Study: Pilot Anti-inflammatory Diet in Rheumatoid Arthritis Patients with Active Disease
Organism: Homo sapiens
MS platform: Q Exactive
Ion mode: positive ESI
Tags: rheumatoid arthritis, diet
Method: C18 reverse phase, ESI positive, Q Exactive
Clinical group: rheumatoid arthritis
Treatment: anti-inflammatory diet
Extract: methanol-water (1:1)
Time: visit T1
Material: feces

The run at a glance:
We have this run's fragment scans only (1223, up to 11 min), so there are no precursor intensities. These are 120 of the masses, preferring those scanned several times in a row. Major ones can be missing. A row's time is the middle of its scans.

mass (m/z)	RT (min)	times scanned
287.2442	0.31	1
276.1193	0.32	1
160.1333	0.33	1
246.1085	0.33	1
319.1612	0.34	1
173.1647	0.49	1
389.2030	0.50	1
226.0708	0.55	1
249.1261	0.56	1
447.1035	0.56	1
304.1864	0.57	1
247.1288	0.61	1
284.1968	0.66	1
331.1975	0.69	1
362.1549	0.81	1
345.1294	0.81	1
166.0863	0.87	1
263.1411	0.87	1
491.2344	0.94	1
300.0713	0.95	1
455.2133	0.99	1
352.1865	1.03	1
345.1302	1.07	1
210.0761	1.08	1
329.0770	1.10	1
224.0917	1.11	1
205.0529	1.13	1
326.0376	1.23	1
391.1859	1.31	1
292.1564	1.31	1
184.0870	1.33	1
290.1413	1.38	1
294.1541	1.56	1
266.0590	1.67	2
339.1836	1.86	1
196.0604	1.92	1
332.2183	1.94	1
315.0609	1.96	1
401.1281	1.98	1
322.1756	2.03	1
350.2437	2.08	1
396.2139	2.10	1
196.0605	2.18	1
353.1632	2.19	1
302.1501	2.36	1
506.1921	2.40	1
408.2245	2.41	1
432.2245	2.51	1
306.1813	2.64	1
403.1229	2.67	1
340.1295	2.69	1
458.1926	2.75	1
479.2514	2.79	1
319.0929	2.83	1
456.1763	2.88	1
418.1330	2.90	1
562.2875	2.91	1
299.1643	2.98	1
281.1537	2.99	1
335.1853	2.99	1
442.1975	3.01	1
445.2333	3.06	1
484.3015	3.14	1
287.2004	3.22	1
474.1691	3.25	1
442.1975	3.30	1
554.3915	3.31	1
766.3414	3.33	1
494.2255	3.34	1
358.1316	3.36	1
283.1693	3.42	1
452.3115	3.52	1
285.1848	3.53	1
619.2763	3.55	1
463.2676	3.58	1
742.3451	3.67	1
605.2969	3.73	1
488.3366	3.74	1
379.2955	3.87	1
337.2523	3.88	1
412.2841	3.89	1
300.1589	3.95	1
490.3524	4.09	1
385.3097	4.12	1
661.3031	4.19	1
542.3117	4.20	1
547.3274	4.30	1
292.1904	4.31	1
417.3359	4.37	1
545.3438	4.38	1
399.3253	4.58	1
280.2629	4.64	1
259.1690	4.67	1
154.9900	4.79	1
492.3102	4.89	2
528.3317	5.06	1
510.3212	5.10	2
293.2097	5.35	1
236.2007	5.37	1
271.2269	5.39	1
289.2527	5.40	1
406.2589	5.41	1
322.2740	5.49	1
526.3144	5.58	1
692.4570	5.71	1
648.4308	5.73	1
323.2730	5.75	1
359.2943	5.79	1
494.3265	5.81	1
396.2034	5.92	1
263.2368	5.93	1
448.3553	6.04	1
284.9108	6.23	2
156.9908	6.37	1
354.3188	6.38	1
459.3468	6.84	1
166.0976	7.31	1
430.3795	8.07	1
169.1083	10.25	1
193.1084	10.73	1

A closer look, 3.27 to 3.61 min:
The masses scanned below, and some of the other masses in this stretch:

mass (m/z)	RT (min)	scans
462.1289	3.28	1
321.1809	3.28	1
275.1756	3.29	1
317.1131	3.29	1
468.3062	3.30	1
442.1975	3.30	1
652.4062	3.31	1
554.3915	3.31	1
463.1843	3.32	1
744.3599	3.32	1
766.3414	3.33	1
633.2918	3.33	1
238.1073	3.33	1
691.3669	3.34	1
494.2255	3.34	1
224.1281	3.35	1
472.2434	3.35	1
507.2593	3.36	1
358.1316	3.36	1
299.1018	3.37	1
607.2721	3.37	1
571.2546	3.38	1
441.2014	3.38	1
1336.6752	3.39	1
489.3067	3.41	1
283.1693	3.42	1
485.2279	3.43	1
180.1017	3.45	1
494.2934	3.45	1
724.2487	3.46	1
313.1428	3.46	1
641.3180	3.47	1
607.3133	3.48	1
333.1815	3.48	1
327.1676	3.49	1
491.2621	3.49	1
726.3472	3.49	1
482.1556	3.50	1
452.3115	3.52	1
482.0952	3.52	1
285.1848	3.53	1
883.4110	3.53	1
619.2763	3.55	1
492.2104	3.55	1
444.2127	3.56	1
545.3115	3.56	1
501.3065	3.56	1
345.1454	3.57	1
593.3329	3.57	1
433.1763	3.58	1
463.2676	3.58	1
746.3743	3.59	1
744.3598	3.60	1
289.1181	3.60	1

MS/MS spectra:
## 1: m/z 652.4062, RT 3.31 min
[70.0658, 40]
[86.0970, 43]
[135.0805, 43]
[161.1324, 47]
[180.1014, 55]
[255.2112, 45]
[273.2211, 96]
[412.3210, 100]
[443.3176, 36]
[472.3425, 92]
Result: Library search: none. Candidate ion formulas, none certain: C35H58NO10+ 0.55. Under C35H58NO10+: fragment formulas: 472.3425 C29H46NO4+, 443.3176 C28H43O4+, 412.3210 C27H42NO2+, 273.2211 C19H29O+, 255.2112 C19H27+, 180.1014 C10H14NO2+, 161.1324 C12H17+, 135.0805 C9H11O+. Losses from the precursor: C6H12O6 to 472.3425.

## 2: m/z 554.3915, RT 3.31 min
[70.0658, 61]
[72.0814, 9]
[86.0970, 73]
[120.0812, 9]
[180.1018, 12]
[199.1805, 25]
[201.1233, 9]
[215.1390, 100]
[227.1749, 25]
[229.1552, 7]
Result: Ion C28H52N5O6+, likely [M+H]+ of C28H51N5O6; structure open. (p = 0.95). Class: Polypeptides.
Peak assignments:
  229.1552 C11H21N2O3+
  227.1749 C12H23N2O2+
  215.1390 C10H19N2O3+
  201.1233 C9H17N2O3+
  199.1805 C11H23N2O+
  180.1018 C10H14NO2+
  120.0812 C8H10N+
  86.0970 C5H12N+
  72.0814 C4H10N+
  70.0658 C4H8N+

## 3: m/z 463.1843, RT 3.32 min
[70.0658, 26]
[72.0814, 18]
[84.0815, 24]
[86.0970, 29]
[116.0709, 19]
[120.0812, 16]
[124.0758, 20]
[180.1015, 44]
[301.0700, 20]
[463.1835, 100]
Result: Likely Diferuloyl putrescine, COc1cc(C=CC(=O)NCCCCNC(=O)C=Cc2ccc(O)c(OC)c2)ccc1O (C24H28N2O6, [M+Na]+). (p = 0.82). Class: Cinnamic acids and derivatives. Another ion of the same compound would help confirm this.
Peak assignments:
  463.1835 precursor
  301.0700 C16H13O6+
  180.1015 C10H14NO2+
  124.0758 C7H10NO+
  120.0812 C8H10N+
  116.0709 C5H10NO2+
  86.0970 C5H12N+
  84.0815 C5H10N+
  72.0814 C4H10N+
  70.0658 C4H8N+

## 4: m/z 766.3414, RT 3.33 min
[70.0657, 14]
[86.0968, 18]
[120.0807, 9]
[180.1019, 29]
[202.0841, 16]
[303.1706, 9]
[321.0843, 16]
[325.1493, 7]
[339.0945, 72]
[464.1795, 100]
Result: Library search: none. Formula: undetermined. Fragments with one fitting formula: 120.0807 C8H10N+, 86.0968 C5H12N+, 70.0657 C4H8N+.

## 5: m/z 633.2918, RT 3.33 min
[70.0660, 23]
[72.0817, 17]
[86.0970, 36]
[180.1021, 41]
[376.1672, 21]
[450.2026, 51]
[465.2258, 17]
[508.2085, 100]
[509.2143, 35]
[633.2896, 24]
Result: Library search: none. Formula: undetermined. Fragments with one fitting formula: 86.0970 C5H12N+.

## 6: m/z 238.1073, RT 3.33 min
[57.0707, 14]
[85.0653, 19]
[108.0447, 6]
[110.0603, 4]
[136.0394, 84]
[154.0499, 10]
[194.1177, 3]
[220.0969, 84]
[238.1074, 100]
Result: Ion C12H16NO4+, likely [M+H]+ of C12H15NO4; structure open. (p = 1.00). Class: Benzene and substituted derivatives.
Peak assignments:
  238.1074 precursor
  220.0969 C12H14NO3+ (loss of H2O)
  154.0499 C7H8NO3+ (loss of C5H8O)
  136.0394 C7H6NO2+
  110.0603 C6H8NO+
  108.0447 C6H6NO+
  85.0653 C5H9O+
  57.0707 C4H9+
Structure candidates for C12H15NO4 [M+H]+, most likely first:
  0.19 2-hydroxy-5-(pentanoylamino)benzoic acid, CCCCC(=O)Nc1ccc(O)c(C(=O)O)c1 (in silico)
  0.81 none of these

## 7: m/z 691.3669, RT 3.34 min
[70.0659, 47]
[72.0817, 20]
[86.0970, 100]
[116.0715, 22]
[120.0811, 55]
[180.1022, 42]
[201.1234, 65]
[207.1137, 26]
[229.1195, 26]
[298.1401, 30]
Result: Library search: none. Formula: undetermined. Fragments with one fitting formula: 120.0811 C8H10N+, 86.0970 C5H12N+.

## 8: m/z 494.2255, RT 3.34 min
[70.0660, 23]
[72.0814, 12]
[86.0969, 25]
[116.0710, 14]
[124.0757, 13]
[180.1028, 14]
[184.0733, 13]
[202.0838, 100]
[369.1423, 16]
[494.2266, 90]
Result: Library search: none. Candidate ion formulas, none certain: C25H33N3NaO6+ 0.09. Fragments with one fitting formula: 124.0757 C7H10NO+, 116.0710 C5H10NO2+, 86.0969 C5H12N+, 72.0814 C4H10N+.

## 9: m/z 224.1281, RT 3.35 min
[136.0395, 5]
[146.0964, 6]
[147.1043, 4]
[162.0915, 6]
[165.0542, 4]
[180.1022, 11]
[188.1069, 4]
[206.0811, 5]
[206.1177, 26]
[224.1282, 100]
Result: Ion formula C12H18NO3+; adduct and structure open. (p = 1.00).
Peak assignments:
  224.1282 precursor
  206.1177 C12H16NO2+ (loss of H2O)
  188.1069 C12H14NO+ (loss of 2 H2O)
  180.1022 C10H14NO2+ (loss of C2H4O)
  165.0542 C9H9O3+ (loss of C3H9N)
  162.0915 C10H12NO+ (loss of C2H6O2)
  147.1043 C10H13N+•
  146.0964 C10H12N+ (loss of C2H6O3)
  136.0395 C7H6NO2+ (loss of C5H12O)

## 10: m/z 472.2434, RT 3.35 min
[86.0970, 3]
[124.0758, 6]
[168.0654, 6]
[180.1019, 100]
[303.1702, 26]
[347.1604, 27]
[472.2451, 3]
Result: Best ion formula, uncertain: C25H34N3O6+. This scan alone may not settle the call. (p = 0.79).
Peak assignments:
  472.2451 precursor
  347.1604 C18H23N2O5+
  303.1702 C17H23N2O3+
  180.1019 C10H14NO2+
  168.0654 C8H10NO3+
  124.0758 C7H10NO+

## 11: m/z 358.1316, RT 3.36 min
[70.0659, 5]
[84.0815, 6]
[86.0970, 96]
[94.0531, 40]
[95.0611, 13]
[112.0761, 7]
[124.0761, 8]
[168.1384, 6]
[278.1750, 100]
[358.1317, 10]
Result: Ion C16H24NO6S+, likely [M+H]+ of C16H23NO6S; structure open. (p = 0.92).
Peak assignments:
  358.1317 precursor
  278.1750 C16H24NO3+ (loss of SO3)
  168.1384 C10H18NO+
  124.0761 C7H10NO+
  112.0761 C6H10NO+
  86.0970 C5H12N+
  84.0815 C5H10N+
  70.0659 C4H8N+
Structure candidates for C16H23NO6S [M+H]+, most likely first:
  0.50 Desmethyltetrahydropiperine sulfate, O=C(CCCCc1ccc(O)c(OS(=O)(=O)O)c1)N1CCCCC1
  0.03 O=C(CCCCc1ccc(OS(=O)(=O)O)c(O)c1)N1CCCCC1 (in silico)
  0.47 none of these

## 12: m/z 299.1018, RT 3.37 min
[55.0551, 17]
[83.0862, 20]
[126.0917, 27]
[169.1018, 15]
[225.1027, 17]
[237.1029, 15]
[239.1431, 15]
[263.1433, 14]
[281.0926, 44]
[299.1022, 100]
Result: Best ion formula, uncertain: C16H15N2O4+. Another ion of the same compound would help confirm this. (p = 0.52).
Peak assignments:
  299.1022 precursor
  281.0926 C16H13N2O3+ (loss of H2O)
  237.1029 C15H13N2O+ (loss of CH2O3)
  225.1027 C14H13N2O+ (loss of C2H2O3)
  169.1018 C13H13+
  55.0551 C4H7+

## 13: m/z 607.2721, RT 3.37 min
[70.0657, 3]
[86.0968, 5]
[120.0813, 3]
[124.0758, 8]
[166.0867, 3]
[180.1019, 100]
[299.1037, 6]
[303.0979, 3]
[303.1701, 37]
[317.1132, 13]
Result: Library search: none. Formula: undetermined. Fragments with one fitting formula: 124.0758 C7H10NO+.

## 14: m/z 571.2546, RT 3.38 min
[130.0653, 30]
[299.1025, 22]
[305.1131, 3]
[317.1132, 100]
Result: Ion C32H35N4O6+, likely [M+H]+ of C32H34N4O6; structure open. (p = 0.81).
Peak assignments:
  317.1132 C16H17N2O5+
  299.1025 C16H15N2O4+
  130.0653 C9H8N+

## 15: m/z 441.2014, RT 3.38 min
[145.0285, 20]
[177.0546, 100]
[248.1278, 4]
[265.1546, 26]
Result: Comes out with scan 3, and together they fit one molecule, C24H28N2O6, as [M+Na]+ there and [M+H]+ here. [M+H]+ of C24H28N2O6. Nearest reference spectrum Diferuloyl putrescine, c1c(C=CC(=O)NCCCCNC(=O)C=Cc2ccc(O)c(OC)c2)ccc(O)c1OC; the fit is partial, so an isomer is as likely. Belongs to Benzenoids / Phenols.
Peak assignments:
  265.1546 C14H21N2O3+
  248.1278 C14H18NO3+
  177.0546 C10H9O3+
  145.0285 C9H5O2+

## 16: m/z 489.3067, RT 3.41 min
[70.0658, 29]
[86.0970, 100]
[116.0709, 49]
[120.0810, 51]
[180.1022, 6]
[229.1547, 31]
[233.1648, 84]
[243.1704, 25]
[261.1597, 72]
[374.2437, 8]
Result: Ion C26H41N4O5+, likely [M+H]+ of C26H40N4O5; structure open. (p = 0.99). Class: Polypeptides.
Peak assignments:
  374.2437 C21H32N3O3+
  261.1597 C15H21N2O2+
  243.1704 C12H23N2O3+
  233.1648 C14H21N2O+
  229.1547 C11H21N2O3+
  180.1022 C10H14NO2+
  120.0810 C8H10N+
  116.0709 C5H10NO2+
  86.0970 C5H12N+
  70.0658 C4H8N+
Structure candidates for C26H40N4O5 [M+H]+, most likely first:
  0.09 CCC(C)C(N)C(=O)NC(Cc1ccccc1)C(=O)NC(C(=O)N1CCCC1C(=O)O)C(C)CC (in silico)
  0.03 CCC(C)C(N)C(=O)NC(Cc1ccccc1)C(=O)NC(CC(C)C)C(=O)N1CCCC1C(=O)O (in silico)
  0.03 CCC(C)C(NC(=O)C(Cc1ccccc1)NC(=O)C(N)CC(C)C)C(=O)N1CCCC1C(=O)O (in silico)
  0.85 none of these

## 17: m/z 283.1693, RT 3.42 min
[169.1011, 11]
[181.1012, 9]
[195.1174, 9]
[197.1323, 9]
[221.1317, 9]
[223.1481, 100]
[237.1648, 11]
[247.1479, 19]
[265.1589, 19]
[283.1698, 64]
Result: Ion formula C19H23O2+; adduct and structure open. (p = 1.00).
Peak assignments:
  283.1698 precursor
  265.1589 C19H21O+ (loss of H2O)
  247.1479 C19H19+ (loss of 2 H2O)
  237.1648 C18H21+ (loss of CH2O2)
  223.1481 C17H19+ (loss of C2H4O2)
  197.1323 C15H17+ (loss of C4H6O2)
  195.1174 C15H15+ (loss of C4H8O2)
  181.1012 C14H13+
  169.1011 C13H13+

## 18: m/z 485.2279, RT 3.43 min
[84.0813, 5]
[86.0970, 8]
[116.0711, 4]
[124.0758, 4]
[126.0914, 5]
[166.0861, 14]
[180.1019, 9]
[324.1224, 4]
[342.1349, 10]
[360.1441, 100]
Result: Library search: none. Candidate ion formulas, none certain: C26H33N2O7+ 0.65. The first would be C26H32N2O7 as [M+H]+. Under C26H33N2O7+: fragment formulas: 360.1441 C19H22NO6+, 342.1349 C19H20NO5+, 180.1019 C10H14NO2+, 166.0861 C9H12NO2+, 126.0914 C7H12NO+, 124.0758 C7H10NO+, 86.0970 C5H12N+, 84.0813 C5H10N+.

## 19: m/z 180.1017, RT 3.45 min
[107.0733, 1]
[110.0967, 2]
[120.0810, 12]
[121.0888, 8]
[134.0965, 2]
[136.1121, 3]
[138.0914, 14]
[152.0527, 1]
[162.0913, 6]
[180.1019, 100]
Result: Ion formula C10H14NO2+; adduct and structure open. May be an in-source fragment. (p = 0.99).
Peak assignments:
  180.1019 precursor
  162.0913 C10H12NO+ (loss of H2O)
  138.0914 C8H12NO+ (loss of C2H2O)
  136.1121 C9H14N+ (loss of CO2)
  134.0965 C9H12N+ (loss of CH2O2)
  121.0888 C8H11N+•
  120.0810 C8H10N+ (loss of C2H4O2)
  110.0967 C7H12N+ (loss of C3H2O2)

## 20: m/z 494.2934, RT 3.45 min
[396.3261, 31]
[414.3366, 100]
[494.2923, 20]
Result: Best ion formula, uncertain: C27H44NO5S+. (p = 0.74).
Peak assignments:
  494.2923 precursor
  414.3366 C27H44NO2+ (loss of SO3)
  396.3261 C27H42NO+ (loss of H2O4S)

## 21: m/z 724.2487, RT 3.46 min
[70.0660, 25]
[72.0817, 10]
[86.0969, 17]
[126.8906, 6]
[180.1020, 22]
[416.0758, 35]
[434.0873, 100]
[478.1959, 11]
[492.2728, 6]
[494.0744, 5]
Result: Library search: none. Candidate ion formulas, none certain: C35H44NNaO12P+ 0.10. Fragments with one fitting formula: 86.0969 C5H12N+.

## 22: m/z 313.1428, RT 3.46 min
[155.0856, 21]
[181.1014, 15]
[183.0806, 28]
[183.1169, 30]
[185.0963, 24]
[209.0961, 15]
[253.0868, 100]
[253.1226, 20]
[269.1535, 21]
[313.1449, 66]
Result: Ion formula C19H21O4+; adduct and structure open. (p = 1.00).
Peak assignments:
  313.1449 precursor
  269.1535 C18H21O2+ (loss of CO2)
  253.1226 C17H17O2+ (loss of C2H4O2)
  253.0868 C16H13O3+ (loss of C3H8O)
  209.0961 C15H13O+
  185.0963 C13H13O+
  183.1169 C14H15+
  183.0806 C13H11O+
  181.1014 C14H13+
  155.0856 C12H11+

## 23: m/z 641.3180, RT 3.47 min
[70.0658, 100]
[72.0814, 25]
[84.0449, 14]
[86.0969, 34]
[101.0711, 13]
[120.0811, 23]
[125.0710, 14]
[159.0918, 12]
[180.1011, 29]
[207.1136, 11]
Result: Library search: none. Formula: undetermined. Fragments with one fitting formula: 159.0918 C10H11N2+, 125.0710 C6H9N2O+, 120.0811 C8H10N+, 101.0711 C4H9N2O+, 86.0969 C5H12N+, 84.0449 C4H6NO+, 72.0814 C4H10N+.

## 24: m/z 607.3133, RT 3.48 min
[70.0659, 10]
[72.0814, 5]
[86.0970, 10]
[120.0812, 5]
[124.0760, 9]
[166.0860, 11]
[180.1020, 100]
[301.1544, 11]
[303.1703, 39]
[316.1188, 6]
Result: Ion C33H43N4O7+, likely [M+H]+ of C33H42N4O7; structure open. (p = 0.84). Class: Tetrapyrroles and derivatives.
Peak assignments:
  316.1188 C17H18NO5+
  303.1703 C17H23N2O3+
  301.1544 C17H21N2O3+
  180.1020 C10H14NO2+
  166.0860 C9H12NO2+
  124.0760 C7H10NO+
  120.0812 C8H10N+
  86.0970 C5H12N+
  72.0814 C4H10N+
  70.0659 C4H8N+

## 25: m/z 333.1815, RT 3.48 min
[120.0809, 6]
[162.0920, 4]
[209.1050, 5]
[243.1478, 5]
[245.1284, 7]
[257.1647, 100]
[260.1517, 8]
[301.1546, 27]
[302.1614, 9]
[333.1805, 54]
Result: Ion C18H25N2O4+, likely [M+H]+ of C18H24N2O4; structure open. (p = 0.94).
Peak assignments:
  333.1805 precursor
  301.1546 C17H21N2O3+ (loss of CH4O)
  257.1647 C16H21N2O+ (loss of C2H4O3)
  245.1284 C14H17N2O2+ (loss of C4H8O2)
  162.0920 C10H12NO+
  120.0809 C8H10N+

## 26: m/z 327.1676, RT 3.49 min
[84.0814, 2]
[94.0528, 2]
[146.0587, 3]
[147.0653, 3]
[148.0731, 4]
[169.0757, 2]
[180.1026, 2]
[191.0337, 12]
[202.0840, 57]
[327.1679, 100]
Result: Ion C17H24N2NaO3+, likely [M+Na]+ of C17H24N2O3; structure open. (p = 0.77).
Peak assignments:
  327.1679 precursor
  202.0840 C10H13NNaO2+
  180.1026 C10H14NO2+
  148.0731 C7H11NNaO+
  146.0587 C7H9NNaO+

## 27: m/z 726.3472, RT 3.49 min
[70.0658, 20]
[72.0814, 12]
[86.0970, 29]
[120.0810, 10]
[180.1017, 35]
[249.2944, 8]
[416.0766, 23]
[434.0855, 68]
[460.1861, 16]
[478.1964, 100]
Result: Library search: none. Formula: undetermined. Fragments with one fitting formula: 120.0810 C8H10N+, 86.0970 C5H12N+, 72.0814 C4H10N+, 70.0658 C4H8N+.

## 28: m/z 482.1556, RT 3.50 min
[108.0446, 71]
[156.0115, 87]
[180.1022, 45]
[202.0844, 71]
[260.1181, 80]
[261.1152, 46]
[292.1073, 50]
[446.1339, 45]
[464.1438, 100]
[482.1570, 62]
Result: C23H19F3N7O2+ fits the precursor's mass; [M+H]+ of C23H18F3N7O2. Structure not assigned.
Peak assignments:
  482.1570 precursor
  464.1438 C23H17F3N7O+ (loss of H2O)
  446.1339 C23H15F3N7+ (loss of 2 H2O)
  260.1181 C17H14N3+
  180.1022 C10H14NO2+
  108.0446 C6H6NO+

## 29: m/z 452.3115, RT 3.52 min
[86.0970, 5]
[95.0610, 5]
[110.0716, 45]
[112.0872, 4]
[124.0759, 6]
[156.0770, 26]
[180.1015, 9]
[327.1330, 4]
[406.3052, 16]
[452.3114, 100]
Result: Ion C24H42N3O5+, likely [M+H]+ of C24H41N3O5; structure open. (p = 0.89). Class: Carboxylic acids and derivatives.
Peak assignments:
  452.3114 precursor
  180.1015 C10H14NO2+
  156.0770 C6H10N3O2+
  124.0759 C7H10NO+
  112.0872 C5H10N3+
  110.0716 C5H8N3+
  95.0610 C5H7N2+
  86.0970 C5H12N+
Structure candidates for C24H41N3O5 [M+H]+, most likely first:
  0.12 O=C(O)CCCCCCCCCCCCCCCCC(=O)NC(Cc1cnc[nH]1)C(=O)O (in silico)
  0.04 O=C(CCCCCCCC1OC1CCCCCCCCO)NC(Cc1cnc[nH]1)C(=O)O (in silico)
  0.84 none of these

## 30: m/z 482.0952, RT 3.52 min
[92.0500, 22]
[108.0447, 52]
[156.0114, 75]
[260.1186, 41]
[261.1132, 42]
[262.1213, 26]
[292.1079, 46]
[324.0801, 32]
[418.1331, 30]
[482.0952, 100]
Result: Ion C22H20N5O4S2+, likely [M+H]+ of C22H19N5O4S2; structure open. This scan alone may not settle the call. (p = 0.82).
Peak assignments:
  482.0952 precursor
  418.1331 C22H20N5O2S+ (loss of O2S)
  156.0114 C6H6NO2S+
  108.0447 C6H6NO+
  92.0500 C6H6N+
Structure candidates for C22H19N5O4S2 [M+H]+, most likely first:
  0.33 O=S(=O)(Nc1ccccn1)c1ccc(Nc2ccc(S(=O)(=O)Nc3ccccn3)cc2)cc1
  0.67 none of these

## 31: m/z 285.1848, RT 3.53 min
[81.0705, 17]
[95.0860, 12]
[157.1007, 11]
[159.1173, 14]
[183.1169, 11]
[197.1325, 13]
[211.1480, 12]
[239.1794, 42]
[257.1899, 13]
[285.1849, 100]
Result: Ion formula C19H25O2+; adduct and structure open. (p = 1.00).
Peak assignments:
  285.1849 precursor
  257.1899 C18H25O+ (loss of CO)
  239.1794 C18H23+ (loss of CH2O2)
  211.1480 C16H19+ (loss of C3H6O2)
  197.1325 C15H17+ (loss of C4H8O2)
  183.1169 C14H15+
  159.1173 C12H15+
  157.1007 C12H13+
  95.0860 C7H11+
  81.0705 C6H9+

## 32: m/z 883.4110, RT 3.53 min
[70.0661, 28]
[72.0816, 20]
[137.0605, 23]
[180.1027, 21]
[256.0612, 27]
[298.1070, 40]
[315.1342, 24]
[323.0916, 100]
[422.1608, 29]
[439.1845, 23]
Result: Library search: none. Formula: undetermined. Fragments with one fitting formula: 137.0605 C8H9O2+.

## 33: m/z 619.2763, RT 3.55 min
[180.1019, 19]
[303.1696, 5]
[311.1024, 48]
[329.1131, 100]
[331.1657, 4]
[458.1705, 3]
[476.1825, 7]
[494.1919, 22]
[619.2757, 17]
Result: Ion C33H39N4O8+, likely [M+H]+ of C33H38N4O8; structure open. (p = 0.94). Class: Tetrapyrroles and derivatives.
Peak assignments:
  619.2757 precursor
  494.1919 C26H28N3O7+
  476.1825 C26H26N3O6+
  331.1657 C18H23N2O4+
  329.1131 C17H17N2O5+
  311.1024 C17H15N2O4+
  180.1019 C10H14NO2+

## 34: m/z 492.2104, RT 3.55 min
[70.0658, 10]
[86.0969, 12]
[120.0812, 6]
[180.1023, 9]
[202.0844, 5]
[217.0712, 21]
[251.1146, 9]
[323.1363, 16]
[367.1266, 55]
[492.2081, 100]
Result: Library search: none. Formula: undetermined. Fragments with one fitting formula: 120.0812 C8H10N+, 86.0969 C5H12N+, 70.0658 C4H8N+.

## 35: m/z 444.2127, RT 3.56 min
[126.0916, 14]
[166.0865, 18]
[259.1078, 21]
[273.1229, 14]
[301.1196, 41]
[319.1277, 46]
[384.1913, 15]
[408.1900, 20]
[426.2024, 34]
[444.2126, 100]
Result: Ion C23H30N3O6+, likely [M+H]+ of C23H29N3O6; structure open. (p = 0.80).
Peak assignments:
  444.2126 precursor
  426.2024 C23H28N3O5+ (loss of H2O)
  384.1913 C21H26N3O4+ (loss of C2H4O2)
  301.1196 C16H17N2O4+
  273.1229 C15H17N2O3+
  259.1078 C14H15N2O3+
  166.0865 C9H12NO2+
  126.0916 C7H12NO+

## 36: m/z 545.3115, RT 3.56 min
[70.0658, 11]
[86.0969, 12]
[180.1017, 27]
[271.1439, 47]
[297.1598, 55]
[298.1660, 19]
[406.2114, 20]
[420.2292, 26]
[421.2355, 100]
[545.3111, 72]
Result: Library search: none. Formula: undetermined. Fragments with one fitting formula: 86.0969 C5H12N+, 70.0658 C4H8N+.

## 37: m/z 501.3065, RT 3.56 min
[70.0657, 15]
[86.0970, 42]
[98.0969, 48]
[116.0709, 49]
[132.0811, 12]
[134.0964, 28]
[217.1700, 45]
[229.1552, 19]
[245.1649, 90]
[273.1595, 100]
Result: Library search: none. Candidate ion formulas, none certain: C27H41N4O5+ 0.15. Fragments with one fitting formula: 134.0964 C9H12N+, 132.0811 C9H10N+, 116.0709 C5H10NO2+, 98.0969 C6H12N+, 86.0970 C5H12N+, 70.0657 C4H8N+.

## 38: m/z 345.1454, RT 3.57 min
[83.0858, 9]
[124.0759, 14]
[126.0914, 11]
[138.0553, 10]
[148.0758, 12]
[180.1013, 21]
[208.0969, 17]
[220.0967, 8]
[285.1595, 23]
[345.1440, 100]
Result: Best ion formula, uncertain: C18H21N2O5+. This scan alone may not settle the call. (p = 0.72).
Peak assignments:
  345.1440 precursor
  220.0967 C12H14NO3+
  208.0969 C11H14NO3+
  180.1013 C10H14NO2+
  148.0758 C9H10NO+
  138.0553 C7H8NO2+
  126.0914 C7H12NO+
  124.0759 C7H10NO+
  83.0858 C6H11+

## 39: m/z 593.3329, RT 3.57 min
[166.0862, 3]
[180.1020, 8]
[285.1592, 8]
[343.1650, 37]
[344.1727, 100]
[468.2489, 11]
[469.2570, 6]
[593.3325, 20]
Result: Ion C33H45N4O6+, likely [M+H]+ of C33H44N4O6; structure open. (p = 0.74). Class: Tetrapyrroles and derivatives.
Peak assignments:
  593.3325 precursor
  468.2489 C26H34N3O5+
  344.1727 C19H24N2O4+•
  343.1650 C19H23N2O4+
  285.1592 C17H21N2O2+
  180.1020 C10H14NO2+
Structure candidates for C33H44N4O6 [M+H]+, most likely first:
  0.16 CCC1=C(C)C(Cc2[nH]c(C=C3N=C(CC4NC(=O)C(C)C4CC)C(C)=C3CCC(=O)O)c(CCC(=O)O)c2C)NC1=O (in silico)
  0.84 none of these

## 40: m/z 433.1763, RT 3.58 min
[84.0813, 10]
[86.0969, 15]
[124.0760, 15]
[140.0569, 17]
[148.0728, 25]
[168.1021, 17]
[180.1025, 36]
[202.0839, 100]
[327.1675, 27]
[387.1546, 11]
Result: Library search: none. Formula: undetermined. Fragments with one fitting formula: 124.0760 C7H10NO+, 86.0969 C5H12N+, 84.0813 C5H10N+.

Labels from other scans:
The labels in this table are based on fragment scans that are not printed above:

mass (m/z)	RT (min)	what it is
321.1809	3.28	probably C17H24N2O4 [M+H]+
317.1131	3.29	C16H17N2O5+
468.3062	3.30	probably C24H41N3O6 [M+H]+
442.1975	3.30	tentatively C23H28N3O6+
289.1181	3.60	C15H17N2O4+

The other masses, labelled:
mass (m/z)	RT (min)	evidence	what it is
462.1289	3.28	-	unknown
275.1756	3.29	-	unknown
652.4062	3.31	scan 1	unknown
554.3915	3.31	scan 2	probably C28H51N5O6 [M+H]+
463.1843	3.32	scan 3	likely Diferuloyl putrescine, C24H28N2O6 [M+Na]+
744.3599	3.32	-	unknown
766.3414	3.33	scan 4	unknown
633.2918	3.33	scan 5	unknown
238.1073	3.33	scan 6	probably C12H15NO4 [M+H]+
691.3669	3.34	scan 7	unknown
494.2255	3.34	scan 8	unknown
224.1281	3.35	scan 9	C12H18NO3+
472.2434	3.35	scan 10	tentatively C25H34N3O6+
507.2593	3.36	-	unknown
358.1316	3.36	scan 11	probably C16H23NO6S [M+H]+
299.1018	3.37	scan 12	tentatively C16H15N2O4+
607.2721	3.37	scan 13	unknown
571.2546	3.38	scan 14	probably C32H34N4O6 [M+H]+
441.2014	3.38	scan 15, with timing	probably [M+H]+ of the molecule that gives 463.1843 (likely Diferuloyl putrescine)
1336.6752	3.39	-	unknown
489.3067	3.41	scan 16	probably C26H40N4O5 [M+H]+
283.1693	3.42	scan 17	C19H23O2+
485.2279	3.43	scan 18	unknown
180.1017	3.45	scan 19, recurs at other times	C10H14NO2+ (perhaps background, or a peak's tail)
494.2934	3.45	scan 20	tentatively C27H44NO5S+
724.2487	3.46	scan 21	unknown
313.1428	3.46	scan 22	C19H21O4+
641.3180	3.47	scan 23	unknown
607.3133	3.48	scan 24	probably C33H42N4O7 [M+H]+
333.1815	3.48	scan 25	probably C18H24N2O4 [M+H]+
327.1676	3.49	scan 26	probably C17H24N2O3 [M+Na]+
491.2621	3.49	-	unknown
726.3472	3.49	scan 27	unknown
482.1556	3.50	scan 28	probably C23H18F3N7O2 [M+H]+
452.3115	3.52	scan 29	probably C24H41N3O5 [M+H]+
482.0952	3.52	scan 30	probably C22H19N5O4S2 [M+H]+
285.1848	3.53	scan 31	C19H25O2+
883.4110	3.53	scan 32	unknown
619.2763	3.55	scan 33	probably C33H38N4O8 [M+H]+
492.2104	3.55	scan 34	unknown
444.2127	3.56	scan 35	probably C23H29N3O6 [M+H]+
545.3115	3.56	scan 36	unknown
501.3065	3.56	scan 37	unknown
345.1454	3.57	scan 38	tentatively C18H21N2O5+
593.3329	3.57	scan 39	probably C33H44N4O6 [M+H]+
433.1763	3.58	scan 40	unknown
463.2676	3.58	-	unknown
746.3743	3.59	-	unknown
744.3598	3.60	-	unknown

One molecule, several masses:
- At 3.32 min, 2 masses probably come from one molecule, likely Diferuloyl putrescine (C24H28N2O6): 463.1843 [M+Na]+ and 441.2014 [M+H]+.